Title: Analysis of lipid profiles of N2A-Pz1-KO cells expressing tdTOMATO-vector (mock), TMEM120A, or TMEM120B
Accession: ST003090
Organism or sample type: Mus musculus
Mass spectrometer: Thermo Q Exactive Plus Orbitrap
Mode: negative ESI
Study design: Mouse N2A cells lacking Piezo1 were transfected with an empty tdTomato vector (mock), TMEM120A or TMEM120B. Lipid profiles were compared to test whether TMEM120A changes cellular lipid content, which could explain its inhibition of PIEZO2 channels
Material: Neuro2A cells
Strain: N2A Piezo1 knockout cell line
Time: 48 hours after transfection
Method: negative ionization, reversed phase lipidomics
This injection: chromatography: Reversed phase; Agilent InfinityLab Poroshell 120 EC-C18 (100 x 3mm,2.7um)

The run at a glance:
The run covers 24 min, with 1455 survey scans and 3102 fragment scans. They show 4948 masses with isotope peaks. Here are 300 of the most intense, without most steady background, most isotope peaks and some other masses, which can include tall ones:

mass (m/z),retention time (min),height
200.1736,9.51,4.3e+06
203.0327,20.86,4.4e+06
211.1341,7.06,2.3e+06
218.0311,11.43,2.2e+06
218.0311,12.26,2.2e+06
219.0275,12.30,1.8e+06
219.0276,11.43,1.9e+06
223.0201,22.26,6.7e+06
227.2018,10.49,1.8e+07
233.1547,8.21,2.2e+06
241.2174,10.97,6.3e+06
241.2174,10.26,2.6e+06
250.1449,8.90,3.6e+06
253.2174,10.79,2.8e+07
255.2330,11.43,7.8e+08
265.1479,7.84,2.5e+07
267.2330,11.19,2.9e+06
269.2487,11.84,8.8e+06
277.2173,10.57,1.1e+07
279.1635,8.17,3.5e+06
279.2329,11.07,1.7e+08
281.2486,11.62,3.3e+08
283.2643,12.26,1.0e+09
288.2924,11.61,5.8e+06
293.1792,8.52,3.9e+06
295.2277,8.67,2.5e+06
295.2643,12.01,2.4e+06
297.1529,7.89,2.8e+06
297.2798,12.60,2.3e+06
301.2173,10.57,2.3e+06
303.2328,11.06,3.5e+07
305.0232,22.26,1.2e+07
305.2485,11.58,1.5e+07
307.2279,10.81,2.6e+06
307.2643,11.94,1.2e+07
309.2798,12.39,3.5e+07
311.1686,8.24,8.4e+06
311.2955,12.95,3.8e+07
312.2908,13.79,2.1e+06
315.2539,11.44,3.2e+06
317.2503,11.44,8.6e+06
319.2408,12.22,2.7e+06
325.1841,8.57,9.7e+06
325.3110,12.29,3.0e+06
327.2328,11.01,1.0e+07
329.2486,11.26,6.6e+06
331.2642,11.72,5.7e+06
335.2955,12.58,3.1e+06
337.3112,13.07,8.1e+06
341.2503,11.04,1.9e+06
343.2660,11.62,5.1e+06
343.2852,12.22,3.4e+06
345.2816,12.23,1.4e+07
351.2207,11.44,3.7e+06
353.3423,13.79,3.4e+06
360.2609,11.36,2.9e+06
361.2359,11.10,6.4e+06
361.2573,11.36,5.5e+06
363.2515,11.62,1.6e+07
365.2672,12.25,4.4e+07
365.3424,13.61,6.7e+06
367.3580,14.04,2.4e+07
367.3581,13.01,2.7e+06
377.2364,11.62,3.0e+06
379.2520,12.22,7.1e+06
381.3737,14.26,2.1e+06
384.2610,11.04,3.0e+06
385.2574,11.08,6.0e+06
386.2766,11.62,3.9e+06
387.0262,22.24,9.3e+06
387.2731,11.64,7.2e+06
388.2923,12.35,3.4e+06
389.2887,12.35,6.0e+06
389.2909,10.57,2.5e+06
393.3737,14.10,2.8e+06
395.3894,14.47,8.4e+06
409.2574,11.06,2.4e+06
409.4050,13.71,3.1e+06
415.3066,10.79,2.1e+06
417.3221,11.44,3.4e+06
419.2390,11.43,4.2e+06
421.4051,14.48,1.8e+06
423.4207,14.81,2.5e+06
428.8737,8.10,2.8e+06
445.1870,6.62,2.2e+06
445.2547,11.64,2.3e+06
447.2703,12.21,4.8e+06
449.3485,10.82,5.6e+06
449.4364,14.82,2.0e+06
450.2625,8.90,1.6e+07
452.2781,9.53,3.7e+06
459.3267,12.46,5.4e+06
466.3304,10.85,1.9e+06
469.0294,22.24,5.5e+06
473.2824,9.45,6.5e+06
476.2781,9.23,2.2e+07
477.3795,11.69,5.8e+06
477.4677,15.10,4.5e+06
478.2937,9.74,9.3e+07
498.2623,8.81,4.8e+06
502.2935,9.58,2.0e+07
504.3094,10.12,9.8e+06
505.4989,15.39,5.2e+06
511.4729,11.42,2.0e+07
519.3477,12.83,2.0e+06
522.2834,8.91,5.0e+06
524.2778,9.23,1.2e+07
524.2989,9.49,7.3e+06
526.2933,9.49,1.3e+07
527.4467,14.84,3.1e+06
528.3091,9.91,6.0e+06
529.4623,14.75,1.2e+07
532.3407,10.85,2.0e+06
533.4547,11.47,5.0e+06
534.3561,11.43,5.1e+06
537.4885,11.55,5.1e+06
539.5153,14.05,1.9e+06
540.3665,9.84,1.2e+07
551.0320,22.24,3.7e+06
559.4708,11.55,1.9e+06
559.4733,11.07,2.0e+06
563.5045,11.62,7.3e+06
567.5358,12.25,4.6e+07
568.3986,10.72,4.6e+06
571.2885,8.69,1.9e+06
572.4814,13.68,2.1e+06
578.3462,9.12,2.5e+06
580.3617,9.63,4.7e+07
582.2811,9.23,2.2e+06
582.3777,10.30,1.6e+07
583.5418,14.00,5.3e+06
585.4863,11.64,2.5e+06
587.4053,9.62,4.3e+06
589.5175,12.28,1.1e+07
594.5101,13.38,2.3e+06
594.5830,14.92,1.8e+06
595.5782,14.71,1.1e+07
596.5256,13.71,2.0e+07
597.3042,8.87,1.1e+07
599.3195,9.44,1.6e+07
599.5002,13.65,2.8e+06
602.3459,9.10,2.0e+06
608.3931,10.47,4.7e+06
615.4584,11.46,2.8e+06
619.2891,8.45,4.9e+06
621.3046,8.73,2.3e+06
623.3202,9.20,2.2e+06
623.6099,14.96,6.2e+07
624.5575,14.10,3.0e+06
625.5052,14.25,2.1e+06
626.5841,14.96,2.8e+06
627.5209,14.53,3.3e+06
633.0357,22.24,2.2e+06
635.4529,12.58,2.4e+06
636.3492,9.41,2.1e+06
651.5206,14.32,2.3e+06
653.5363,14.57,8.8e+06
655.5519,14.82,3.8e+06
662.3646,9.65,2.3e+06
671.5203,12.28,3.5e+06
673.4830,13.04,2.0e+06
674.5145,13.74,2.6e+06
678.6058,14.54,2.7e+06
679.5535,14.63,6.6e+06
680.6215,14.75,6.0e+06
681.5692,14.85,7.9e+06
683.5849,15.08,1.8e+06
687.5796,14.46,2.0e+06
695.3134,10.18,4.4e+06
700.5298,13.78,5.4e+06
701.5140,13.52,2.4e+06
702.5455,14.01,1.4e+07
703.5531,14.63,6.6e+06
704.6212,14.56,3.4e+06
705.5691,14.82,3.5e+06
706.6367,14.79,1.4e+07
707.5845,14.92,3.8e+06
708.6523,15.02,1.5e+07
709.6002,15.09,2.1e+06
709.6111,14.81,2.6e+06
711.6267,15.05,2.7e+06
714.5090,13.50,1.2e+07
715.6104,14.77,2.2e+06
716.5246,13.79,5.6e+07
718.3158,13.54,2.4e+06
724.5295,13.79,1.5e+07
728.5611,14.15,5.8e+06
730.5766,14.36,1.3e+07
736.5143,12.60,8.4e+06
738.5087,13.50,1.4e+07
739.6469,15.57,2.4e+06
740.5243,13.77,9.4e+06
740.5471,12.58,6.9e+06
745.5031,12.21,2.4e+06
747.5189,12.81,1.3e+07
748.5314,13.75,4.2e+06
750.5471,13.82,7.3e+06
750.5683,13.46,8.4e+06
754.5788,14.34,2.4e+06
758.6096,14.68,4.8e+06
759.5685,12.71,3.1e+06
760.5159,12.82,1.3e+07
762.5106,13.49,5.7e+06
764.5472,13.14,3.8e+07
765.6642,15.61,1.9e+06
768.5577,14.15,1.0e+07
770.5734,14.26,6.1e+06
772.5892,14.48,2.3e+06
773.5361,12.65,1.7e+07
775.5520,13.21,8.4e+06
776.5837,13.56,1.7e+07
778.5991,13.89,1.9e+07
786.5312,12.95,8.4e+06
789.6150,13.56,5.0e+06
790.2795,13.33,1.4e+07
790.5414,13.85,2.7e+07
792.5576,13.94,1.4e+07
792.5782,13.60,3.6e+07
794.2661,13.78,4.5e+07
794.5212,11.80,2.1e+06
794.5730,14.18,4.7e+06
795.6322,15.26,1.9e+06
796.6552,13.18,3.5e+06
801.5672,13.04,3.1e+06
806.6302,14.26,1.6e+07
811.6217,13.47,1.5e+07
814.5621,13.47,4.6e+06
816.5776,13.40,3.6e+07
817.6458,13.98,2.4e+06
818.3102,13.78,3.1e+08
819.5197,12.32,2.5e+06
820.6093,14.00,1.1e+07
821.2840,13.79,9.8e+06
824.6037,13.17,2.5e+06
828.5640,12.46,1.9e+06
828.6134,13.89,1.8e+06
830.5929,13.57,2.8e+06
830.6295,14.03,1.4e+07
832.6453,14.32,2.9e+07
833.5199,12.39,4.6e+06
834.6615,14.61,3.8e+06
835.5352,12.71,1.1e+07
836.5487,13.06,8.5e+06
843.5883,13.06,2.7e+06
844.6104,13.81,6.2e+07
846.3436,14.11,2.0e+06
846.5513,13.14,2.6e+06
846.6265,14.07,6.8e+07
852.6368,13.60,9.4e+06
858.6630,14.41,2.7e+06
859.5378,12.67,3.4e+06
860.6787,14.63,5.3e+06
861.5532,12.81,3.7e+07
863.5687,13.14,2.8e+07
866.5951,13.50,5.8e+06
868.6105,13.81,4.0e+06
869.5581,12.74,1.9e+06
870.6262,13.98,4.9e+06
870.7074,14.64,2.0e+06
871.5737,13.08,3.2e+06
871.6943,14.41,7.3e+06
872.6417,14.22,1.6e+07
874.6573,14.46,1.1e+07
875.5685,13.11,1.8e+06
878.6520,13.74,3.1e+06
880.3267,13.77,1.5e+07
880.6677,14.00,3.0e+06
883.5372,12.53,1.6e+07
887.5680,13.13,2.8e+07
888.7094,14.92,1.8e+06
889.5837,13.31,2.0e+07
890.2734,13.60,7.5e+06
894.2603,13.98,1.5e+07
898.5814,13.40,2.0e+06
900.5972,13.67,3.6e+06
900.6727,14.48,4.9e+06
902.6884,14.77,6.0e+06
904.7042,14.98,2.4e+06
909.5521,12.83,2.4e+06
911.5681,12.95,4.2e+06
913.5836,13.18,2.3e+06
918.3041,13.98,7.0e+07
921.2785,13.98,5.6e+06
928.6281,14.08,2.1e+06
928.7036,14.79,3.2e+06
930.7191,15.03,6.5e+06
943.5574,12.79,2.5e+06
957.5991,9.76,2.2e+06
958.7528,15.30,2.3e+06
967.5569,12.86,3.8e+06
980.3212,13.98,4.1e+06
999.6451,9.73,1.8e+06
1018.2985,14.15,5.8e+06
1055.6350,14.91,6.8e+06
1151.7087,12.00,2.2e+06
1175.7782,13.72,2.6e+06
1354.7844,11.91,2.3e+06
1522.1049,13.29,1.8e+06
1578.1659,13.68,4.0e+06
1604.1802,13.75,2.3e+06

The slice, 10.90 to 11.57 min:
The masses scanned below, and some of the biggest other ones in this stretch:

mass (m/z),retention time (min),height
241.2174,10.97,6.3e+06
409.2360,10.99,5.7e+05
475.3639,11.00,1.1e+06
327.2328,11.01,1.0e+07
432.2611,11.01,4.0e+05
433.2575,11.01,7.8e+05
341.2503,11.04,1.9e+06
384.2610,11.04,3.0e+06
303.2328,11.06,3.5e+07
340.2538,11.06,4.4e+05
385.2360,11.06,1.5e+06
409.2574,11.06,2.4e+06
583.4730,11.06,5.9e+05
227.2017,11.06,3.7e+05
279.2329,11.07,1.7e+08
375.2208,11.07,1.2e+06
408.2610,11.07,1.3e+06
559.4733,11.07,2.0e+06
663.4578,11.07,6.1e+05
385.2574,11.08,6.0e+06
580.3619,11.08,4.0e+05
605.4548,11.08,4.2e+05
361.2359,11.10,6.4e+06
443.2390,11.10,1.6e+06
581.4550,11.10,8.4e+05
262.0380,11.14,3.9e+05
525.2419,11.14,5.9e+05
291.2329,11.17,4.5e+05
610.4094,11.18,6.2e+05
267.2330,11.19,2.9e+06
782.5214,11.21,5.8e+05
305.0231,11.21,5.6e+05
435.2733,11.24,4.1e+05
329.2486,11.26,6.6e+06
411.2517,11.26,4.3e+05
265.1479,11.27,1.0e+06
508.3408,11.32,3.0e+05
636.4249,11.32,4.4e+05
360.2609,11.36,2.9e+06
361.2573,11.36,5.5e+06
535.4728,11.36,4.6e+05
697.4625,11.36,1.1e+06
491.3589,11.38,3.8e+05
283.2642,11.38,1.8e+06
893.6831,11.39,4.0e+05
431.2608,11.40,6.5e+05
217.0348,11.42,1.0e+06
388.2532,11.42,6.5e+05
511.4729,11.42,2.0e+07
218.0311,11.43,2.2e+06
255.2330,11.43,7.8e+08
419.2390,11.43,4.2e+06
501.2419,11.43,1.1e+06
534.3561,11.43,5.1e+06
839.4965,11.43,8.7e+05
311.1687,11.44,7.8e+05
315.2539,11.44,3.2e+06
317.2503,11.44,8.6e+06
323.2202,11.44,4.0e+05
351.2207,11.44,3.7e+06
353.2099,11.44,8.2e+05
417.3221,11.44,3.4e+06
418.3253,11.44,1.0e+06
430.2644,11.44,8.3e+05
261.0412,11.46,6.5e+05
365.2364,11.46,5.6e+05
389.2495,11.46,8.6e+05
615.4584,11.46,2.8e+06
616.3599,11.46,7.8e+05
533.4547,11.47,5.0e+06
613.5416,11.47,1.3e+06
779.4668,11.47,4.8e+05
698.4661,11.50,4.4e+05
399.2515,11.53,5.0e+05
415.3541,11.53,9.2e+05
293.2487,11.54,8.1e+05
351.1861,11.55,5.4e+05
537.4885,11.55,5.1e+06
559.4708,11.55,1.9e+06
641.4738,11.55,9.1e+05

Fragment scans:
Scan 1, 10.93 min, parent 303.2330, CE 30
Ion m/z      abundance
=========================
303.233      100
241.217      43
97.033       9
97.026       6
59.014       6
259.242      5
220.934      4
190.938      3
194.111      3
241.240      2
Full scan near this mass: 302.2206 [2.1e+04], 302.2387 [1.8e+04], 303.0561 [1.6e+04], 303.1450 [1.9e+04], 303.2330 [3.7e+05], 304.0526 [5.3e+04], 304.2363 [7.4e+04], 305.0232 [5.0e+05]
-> Ion formula C20H31O2-; adduct and structure open. This scan alone may not settle the call.

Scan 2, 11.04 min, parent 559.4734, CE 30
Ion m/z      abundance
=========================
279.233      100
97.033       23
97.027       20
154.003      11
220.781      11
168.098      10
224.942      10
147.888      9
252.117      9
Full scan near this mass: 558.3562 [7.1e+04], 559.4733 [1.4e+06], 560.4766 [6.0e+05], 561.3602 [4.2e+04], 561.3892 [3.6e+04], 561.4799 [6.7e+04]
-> Tentative composition C36H63O4-.
Fragment ions:
- 279.233 = C18H31O2-

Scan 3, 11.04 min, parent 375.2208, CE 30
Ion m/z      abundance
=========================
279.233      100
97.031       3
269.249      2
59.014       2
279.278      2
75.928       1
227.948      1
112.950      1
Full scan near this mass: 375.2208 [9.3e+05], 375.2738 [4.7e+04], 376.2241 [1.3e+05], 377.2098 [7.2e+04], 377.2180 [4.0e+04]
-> Tentative formulas, best first: C22H31O5- 0.20.

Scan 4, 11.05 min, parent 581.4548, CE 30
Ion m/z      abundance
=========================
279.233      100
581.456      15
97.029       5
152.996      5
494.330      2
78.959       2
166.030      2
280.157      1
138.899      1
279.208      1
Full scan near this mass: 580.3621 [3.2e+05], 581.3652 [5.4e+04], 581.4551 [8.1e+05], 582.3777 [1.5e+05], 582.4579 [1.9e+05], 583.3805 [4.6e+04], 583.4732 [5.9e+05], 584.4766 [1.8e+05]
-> Tentative composition C36H62NaO4-. Another ion of the same compound would help confirm this.
Fragment ions:
- 97.029 = C5H5O2-
- 279.233 = C18H31O2-
- 581.456 = C36H62NaO4- (precursor)

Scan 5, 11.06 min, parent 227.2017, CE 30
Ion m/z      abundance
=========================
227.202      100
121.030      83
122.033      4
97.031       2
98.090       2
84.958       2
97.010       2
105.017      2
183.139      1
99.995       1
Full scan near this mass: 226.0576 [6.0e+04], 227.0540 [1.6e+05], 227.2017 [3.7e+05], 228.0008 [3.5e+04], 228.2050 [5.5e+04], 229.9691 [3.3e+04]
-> Likely formula C14H28O2 ([M-H]-, ion C14H27O2-).

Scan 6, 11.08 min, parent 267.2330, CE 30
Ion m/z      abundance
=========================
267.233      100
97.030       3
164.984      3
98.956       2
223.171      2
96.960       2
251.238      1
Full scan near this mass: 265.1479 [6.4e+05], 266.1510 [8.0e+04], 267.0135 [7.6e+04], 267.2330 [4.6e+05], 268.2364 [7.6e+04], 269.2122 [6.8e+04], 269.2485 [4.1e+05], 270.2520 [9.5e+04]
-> Likely formula C17H32O2 ([M-H]-, ion C17H31O2-).

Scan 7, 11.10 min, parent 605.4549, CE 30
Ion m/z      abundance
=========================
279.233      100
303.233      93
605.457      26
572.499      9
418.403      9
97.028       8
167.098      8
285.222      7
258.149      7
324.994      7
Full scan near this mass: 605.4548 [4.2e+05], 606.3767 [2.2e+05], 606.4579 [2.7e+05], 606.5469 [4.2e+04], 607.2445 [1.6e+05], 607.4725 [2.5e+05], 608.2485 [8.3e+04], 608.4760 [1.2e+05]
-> Likely formula C38H64O4 ([M+Na-2H]-, ion C38H62NaO4-). Another ion of the same compound would help confirm this.
Fragment ions:
- 97.028 = C3H6NaO2-
- 279.233 = C18H31O2-
- 303.233 = C20H31O2-
- 605.457 = C38H62NaO4- (precursor)

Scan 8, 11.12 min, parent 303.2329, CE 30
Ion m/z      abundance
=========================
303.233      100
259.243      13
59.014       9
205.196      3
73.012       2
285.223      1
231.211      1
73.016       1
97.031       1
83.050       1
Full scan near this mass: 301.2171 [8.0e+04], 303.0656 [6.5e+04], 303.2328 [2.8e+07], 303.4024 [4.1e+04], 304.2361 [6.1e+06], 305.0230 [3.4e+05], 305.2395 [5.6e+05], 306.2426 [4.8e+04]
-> Ion formula C20H31O2-; adduct and structure open. Class: Fatty Acyls.
Fragment ions:
- 59.014 = C2H3O2-
- 83.050 = C5H7O-
- 205.196 = C15H25- loss of C5H6O2
- 231.211 = C17H27- loss of C3H4O2
- 259.243 = C19H31- loss of CO2
- 285.223 = C20H29O- loss of H2O
- 303.233 = C20H31O2- (precursor)

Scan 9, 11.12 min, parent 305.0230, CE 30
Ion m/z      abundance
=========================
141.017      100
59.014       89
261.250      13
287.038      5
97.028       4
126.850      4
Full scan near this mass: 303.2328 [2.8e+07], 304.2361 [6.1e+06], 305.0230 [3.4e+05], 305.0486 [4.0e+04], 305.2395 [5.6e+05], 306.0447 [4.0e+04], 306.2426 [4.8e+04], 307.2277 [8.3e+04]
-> Reads as salt cluster ion (C8H12O8Na3-). The spectrum may be mixed.

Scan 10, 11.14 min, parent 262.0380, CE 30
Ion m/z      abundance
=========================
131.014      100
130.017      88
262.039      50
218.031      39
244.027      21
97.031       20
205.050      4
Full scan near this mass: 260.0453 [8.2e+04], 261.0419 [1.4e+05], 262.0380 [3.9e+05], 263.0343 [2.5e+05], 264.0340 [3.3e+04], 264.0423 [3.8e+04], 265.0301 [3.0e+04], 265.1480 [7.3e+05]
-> Reads as metal adduct ion.

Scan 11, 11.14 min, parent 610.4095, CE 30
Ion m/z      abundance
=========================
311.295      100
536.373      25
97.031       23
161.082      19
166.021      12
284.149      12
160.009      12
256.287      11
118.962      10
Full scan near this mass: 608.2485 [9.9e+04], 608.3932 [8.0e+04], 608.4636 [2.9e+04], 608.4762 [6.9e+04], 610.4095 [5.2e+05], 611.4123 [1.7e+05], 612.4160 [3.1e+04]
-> Probably LPC 20:0, C28H58NO7P, as [M+CH3COO]-. This scan alone may not settle the call.
Fragment ions:
- 161.082 = C7H13O4-
- 284.149 = C14H22NO5-
- 311.295 = C20H39O2-
- 536.373 = C27H55NO7P- loss of C3H6O2

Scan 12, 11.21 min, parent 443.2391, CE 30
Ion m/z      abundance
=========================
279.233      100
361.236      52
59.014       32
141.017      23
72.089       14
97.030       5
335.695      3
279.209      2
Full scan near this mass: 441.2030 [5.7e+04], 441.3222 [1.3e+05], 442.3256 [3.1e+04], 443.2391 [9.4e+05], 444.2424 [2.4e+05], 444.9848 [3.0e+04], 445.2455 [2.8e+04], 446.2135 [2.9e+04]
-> Tentatively the lipid FA 22:5 (C22H34O2, [M+CF3COO]-). Another ion of the same compound would help confirm this.
Fragment ions:
- 59.014 = C2H3O2-
- 141.017 = C4H4F3O2-

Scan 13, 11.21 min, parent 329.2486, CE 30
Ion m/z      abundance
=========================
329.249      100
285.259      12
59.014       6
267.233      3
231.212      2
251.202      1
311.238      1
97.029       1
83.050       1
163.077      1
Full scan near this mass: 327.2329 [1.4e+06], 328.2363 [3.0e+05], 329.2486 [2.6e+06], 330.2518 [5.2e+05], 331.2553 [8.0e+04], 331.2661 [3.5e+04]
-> Ion formula C22H33O2-; adduct and structure open. Class: Fatty Acyls.
Fragment ions:
- 59.014 = C2H3O2-
- 83.050 = C5H7O-
- 97.029 = C5H5O2-
- 163.077 = C10H11O2-
- 231.212 = C17H27- loss of C5H6O2
- 251.202 = C16H27O2- loss of C6H6
- 285.259 = C21H33- loss of CO2
- 311.238 = C22H31O- loss of H2O
- 329.249 = C22H33O2- (precursor)

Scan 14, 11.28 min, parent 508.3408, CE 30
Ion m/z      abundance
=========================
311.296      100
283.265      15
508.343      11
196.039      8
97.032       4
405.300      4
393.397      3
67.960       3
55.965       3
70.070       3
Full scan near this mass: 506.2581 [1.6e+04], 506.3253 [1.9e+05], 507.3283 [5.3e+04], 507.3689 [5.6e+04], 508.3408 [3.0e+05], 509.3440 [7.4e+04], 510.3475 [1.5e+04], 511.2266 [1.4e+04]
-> Level 3: LPE 20:0 | C25H52NO7P | [M-H]-.
Fragment ions:
- 283.265 = C18H35O2-
- 311.296 = C20H39O2-
- 508.343 = C25H51NO7P- (precursor)

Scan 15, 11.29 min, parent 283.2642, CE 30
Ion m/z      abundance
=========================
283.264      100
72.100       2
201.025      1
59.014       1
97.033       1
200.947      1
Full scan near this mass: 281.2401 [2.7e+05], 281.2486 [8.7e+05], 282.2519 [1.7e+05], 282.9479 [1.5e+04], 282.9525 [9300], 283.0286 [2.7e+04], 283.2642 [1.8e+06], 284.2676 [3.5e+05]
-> Tentative composition C18H35O2-. Possibly formed in the source.

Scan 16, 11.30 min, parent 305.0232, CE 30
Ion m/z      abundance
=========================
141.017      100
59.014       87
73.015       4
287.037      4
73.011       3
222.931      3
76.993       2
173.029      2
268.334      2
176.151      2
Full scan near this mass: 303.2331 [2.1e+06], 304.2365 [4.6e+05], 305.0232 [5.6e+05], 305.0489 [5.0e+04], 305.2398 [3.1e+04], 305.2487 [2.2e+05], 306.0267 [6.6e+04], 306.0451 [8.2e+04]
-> Reads as salt cluster ion (C8H12O8Na3-).

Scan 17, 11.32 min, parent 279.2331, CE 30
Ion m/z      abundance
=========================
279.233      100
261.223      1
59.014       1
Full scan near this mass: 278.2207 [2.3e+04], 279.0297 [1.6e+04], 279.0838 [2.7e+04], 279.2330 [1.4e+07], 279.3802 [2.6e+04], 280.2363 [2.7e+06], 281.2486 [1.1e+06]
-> Probably FA 18:2, C18H32O2, as [M-H]-.
Fragment ions:
- 59.014 = C2H3O2-
- 261.223 = C18H29O- loss of H2O
- 279.233 = C18H31O2- (precursor)

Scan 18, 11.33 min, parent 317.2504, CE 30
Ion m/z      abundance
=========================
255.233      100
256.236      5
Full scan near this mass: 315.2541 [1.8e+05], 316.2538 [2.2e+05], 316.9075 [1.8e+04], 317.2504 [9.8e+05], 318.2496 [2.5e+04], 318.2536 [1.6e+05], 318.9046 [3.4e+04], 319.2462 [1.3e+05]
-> Tentative composition C18H35O4-. The selected precursor is its M+2 isotope peak.

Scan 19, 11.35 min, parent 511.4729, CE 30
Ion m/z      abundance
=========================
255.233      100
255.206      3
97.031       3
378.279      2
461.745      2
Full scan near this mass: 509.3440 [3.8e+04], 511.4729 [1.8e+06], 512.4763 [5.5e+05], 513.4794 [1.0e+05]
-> Ion formula C32H63O4-; adduct and structure open.
Fragment ions:
- 255.233 = C16H31O2-

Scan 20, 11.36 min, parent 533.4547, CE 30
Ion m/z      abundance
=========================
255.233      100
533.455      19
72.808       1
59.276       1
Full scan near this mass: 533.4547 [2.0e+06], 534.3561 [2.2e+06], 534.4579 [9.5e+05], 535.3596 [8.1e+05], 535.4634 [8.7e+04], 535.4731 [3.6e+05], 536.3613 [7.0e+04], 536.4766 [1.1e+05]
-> Likely formula C32H64O4 ([M+Na-2H]-, ion C32H62NaO4-). Another ion of the same compound would help confirm this.
Fragment ions:
- 255.233 = C16H31O2-
- 533.455 = C32H62NaO4- (precursor)

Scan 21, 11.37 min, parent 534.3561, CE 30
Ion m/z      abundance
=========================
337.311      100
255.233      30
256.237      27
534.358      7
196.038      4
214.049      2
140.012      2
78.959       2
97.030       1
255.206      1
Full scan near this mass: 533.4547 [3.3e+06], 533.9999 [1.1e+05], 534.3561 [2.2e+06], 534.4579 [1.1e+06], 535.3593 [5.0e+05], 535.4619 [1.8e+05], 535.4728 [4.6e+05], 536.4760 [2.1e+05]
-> Fragments are those of a lysophosphatidylethanolamine. Mass fits LPE 22:1, C27H54NO7P, as [M-H]-. Double-bond position and branching are not determined.
Fragment ions:
- 255.233 = C16H31O2-
- 337.311 = C22H41O2-
- 534.358 = C27H53NO7P- (precursor)

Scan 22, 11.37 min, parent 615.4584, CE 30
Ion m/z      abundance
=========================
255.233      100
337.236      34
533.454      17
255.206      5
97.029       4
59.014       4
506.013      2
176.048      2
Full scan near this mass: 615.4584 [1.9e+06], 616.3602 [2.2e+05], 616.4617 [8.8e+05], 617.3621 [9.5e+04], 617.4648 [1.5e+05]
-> Tentative formulas, best first: C33H63N2O8- 0.32.

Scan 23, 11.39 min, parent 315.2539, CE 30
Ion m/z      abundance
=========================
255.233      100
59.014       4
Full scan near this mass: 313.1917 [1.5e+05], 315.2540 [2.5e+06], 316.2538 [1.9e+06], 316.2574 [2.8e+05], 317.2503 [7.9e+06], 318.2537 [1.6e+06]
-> Ion formula C18H35O4-; adduct and structure open.
Fragment ions:
- 255.233 = C16H31O2- loss of C2H4O2

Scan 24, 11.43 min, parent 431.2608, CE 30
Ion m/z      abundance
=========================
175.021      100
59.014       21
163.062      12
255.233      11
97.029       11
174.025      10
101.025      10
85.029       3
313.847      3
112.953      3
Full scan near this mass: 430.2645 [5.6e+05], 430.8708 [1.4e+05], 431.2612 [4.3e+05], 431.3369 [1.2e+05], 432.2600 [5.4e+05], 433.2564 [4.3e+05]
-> Small ions: 101.025 C4H5O3-, 59.014 C2H3O2-.

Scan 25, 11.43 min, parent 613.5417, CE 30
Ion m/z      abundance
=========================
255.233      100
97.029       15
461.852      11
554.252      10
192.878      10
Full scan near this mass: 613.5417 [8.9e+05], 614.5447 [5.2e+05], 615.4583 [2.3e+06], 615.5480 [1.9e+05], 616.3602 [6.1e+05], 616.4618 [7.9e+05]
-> Tentative composition C37H73O6-.
Fragment ions:
- 97.029 = C5H5O2-
- 255.233 = C16H31O2-

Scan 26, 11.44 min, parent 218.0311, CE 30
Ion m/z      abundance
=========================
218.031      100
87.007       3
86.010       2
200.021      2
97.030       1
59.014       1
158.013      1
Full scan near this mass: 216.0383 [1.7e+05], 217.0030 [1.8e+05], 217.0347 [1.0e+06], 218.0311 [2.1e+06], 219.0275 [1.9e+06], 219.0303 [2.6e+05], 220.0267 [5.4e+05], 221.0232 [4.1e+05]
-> Losses from the precursor: H2O to 200.021. Small ions: 59.014 C2H3O2-.

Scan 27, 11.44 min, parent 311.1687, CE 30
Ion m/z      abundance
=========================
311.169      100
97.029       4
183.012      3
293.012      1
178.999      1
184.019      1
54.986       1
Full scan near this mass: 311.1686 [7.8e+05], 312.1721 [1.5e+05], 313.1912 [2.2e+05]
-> Reads as metal adduct ion.

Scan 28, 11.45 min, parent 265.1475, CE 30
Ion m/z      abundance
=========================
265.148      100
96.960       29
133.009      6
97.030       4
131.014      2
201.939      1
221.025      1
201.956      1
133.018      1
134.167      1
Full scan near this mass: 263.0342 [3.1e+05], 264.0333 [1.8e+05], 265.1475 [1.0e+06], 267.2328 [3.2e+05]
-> Tentative formulas, best first: C12H25O4S- 0.24.

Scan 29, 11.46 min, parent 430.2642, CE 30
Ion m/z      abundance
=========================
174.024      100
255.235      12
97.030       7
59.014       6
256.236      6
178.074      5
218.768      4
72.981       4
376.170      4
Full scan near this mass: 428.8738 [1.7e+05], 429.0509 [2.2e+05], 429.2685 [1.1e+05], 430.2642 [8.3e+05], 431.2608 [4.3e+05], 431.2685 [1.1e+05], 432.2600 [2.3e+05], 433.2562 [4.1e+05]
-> Small ions: 97.030 C5H5O2-, 59.014 C2H3O2-.

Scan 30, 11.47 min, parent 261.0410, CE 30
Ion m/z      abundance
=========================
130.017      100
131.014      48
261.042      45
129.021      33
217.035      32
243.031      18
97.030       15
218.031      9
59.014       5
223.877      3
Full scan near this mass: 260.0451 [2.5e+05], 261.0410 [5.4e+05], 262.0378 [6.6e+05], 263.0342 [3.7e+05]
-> The ion at 130.017 would be the monomer if this is a proton-bound dimer. Losses from the precursor: H2O to 243.031. Small ions: 59.014 C2H3O2-.

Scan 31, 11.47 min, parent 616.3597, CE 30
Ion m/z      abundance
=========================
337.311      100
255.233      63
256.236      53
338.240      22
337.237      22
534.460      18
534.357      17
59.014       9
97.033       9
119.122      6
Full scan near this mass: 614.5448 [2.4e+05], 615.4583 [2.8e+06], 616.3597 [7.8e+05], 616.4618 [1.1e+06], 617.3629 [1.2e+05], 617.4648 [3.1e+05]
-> Appears at about the same time as scan 21, and the two masses fit one molecule, C27H54NO7P, as [M-H]- there and [M-H+CH3COONa]- here. From this scan alone: Small ions: 59.014 C2H3O2-. The spectrum may be mixed.

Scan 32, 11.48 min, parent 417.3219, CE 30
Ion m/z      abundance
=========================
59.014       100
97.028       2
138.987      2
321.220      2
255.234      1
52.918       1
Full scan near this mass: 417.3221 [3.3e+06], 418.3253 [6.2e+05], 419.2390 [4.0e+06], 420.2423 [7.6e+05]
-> Tentative composition C23H45O6-.
Fragment ions:
- 59.014 = C2H3O2-

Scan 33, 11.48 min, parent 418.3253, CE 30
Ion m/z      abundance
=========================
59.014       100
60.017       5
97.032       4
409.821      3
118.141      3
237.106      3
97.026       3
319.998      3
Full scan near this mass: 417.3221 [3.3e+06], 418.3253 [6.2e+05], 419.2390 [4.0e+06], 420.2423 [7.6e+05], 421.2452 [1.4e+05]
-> Tentative composition C23H45O6-. The selected precursor is its M+1 isotope peak.

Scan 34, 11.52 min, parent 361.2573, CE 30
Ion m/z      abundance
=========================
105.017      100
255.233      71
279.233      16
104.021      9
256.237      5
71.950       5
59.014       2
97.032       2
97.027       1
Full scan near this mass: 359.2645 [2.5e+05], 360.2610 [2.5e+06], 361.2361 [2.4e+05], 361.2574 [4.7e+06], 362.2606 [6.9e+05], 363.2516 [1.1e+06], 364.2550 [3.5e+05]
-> Tentative composition C19H37O6-. Another ion of the same compound would help confirm this. Some main peaks are unassigned, so the spectrum may be mixed.

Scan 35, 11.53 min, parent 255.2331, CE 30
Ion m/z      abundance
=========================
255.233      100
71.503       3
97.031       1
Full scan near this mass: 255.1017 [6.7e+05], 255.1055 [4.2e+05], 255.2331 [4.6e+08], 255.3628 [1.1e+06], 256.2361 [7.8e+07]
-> Ion formula C16H31O2-; adduct and structure open. Possibly formed in the source.

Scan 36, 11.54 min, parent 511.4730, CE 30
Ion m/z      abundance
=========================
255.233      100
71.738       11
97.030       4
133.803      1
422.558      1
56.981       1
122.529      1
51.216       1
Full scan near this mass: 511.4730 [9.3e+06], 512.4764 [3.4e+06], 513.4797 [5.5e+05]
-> Appears at about the same time as scan 20, and the two masses fit one molecule, C32H64O4, as [M+Na-2H]- there and [M-H]- here. The ion is then C32H63O4-.
Fragment ions:
- 255.233 = C16H31O2-

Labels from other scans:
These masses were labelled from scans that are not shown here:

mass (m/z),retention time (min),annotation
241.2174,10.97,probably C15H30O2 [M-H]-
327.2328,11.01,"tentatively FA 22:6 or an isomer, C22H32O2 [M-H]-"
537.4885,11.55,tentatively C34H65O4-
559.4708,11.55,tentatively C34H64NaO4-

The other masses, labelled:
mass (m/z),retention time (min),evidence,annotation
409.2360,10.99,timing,probably [M-H+CH3COONa]- of the molecule that gives 327.2328 (tentatively FA 22:6 or an isomer)
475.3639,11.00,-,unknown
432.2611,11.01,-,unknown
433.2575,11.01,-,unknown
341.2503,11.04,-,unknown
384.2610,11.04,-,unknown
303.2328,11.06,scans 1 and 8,probably C20H31O2-
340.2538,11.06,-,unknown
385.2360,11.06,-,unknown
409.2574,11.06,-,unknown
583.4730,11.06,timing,probably [M-H]- of the molecule that gives 605.4548 (C38H64O4)
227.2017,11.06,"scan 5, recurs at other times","probably C14H28O2 [M-H]- (perhaps background, or a peak's tail)"
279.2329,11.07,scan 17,"likely FA 18:2, C18H32O2 [M-H]-"
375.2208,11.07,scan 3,unknown
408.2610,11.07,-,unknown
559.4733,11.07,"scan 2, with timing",probably [2M-H]- of the molecule that gives 279.2329 (likely FA 18:2)
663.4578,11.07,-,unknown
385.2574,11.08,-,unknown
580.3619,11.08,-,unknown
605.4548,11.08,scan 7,probably C38H64O4 [M+Na-2H]-
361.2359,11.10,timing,probably [M-H+CH3COONa]- of the molecule that gives 279.2329 (likely FA 18:2)
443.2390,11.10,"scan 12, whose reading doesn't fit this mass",unknown
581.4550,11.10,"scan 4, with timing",probably [2M+Na-2H]- of the molecule that gives 279.2329 (likely FA 18:2)
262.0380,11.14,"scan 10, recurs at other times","probably a metal adduct ion (perhaps background, or a peak's tail)"
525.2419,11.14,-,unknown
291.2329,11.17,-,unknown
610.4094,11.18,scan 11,"likely LPC 20:0, C28H58NO7P [M+CH3COO]-"
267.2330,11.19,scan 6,probably C17H32O2 [M-H]-
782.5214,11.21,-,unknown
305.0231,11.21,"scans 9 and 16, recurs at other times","probably a salt cluster ion (perhaps background, or a peak's tail)"
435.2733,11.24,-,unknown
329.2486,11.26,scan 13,C22H33O2-
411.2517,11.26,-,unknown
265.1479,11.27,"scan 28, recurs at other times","unknown (perhaps background, or a peak's tail)"
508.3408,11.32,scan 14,"LPE 20:0, C25H52NO7P [M-H]-"
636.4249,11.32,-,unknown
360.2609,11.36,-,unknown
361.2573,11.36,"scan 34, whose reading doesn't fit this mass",unknown
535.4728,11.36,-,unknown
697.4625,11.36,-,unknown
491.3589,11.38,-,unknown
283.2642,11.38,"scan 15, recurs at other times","tentatively C18H35O2- (perhaps background, or a peak's tail)"
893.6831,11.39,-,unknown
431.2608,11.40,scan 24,unknown
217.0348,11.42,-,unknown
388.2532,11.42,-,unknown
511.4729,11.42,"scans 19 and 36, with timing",probably [M-H]- of the molecule that gives 533.4547 (C32H64O4)
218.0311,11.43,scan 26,unknown
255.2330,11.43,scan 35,"probably C16H31O2-, which with 323.2202 fits [M-H]- of C16H32O2"
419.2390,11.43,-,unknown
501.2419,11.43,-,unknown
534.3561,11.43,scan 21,"LPE 22:1, C27H54NO7P [M-H]-"
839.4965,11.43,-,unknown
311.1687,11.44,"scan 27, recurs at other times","probably a metal adduct ion (perhaps background, or a peak's tail)"
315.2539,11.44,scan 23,C18H35O4-
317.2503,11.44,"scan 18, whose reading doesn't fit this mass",unknown
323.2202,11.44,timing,probably [M-H+HCOONa]- of the molecule that gives 255.2330 (C16H32O2)
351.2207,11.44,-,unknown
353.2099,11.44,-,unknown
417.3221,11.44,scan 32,tentatively C23H45O6-
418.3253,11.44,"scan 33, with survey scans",probably an isotope peak of 417.3221
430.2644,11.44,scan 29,unknown
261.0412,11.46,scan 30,unknown
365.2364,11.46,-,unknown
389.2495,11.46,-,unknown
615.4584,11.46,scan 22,unknown
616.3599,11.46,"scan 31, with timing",probably [M-H+CH3COONa]- of the molecule that gives 534.3561 (LPE 22:1)
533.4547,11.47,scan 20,probably C32H64O4 [M+Na-2H]-
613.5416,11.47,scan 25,tentatively C37H73O6-
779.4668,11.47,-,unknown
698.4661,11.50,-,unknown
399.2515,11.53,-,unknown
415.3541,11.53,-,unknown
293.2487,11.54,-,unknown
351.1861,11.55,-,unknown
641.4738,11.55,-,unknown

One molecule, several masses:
- At 11.01 min, 2 masses probably come from one molecule, tentatively FA 22:6 or an isomer (C22H32O2): 327.2328 [M-H]- and 409.2360 [M-H+CH3COONa]-.
- At 11.07 min, 4 masses probably come from one molecule, likely FA 18:2 (C18H32O2): 279.2329 [M-H]-, 361.2359 [M-H+CH3COONa]-, 559.4733 [2M-H]- and 581.4550 [2M+Na-2H]-.
- At 11.08 min, 2 masses probably come from one molecule, C38H64O4: 605.4548 [M+Na-2H]- and 583.4730 [M-H]-.
- At 11.43 min, 2 masses probably come from one molecule, LPE 22:1 (C27H54NO7P): 534.3561 [M-H]- and 616.3599 [M-H+CH3COONa]-.
- At 11.43 min, 2 masses probably come from one molecule, C16H32O2: 255.2330 [M-H]- and 323.2202 [M-H+HCOONa]-.
- At 11.47 min, 2 masses probably come from one molecule, C32H64O4: 533.4547 [M+Na-2H]- and 511.4729 [M-H]-.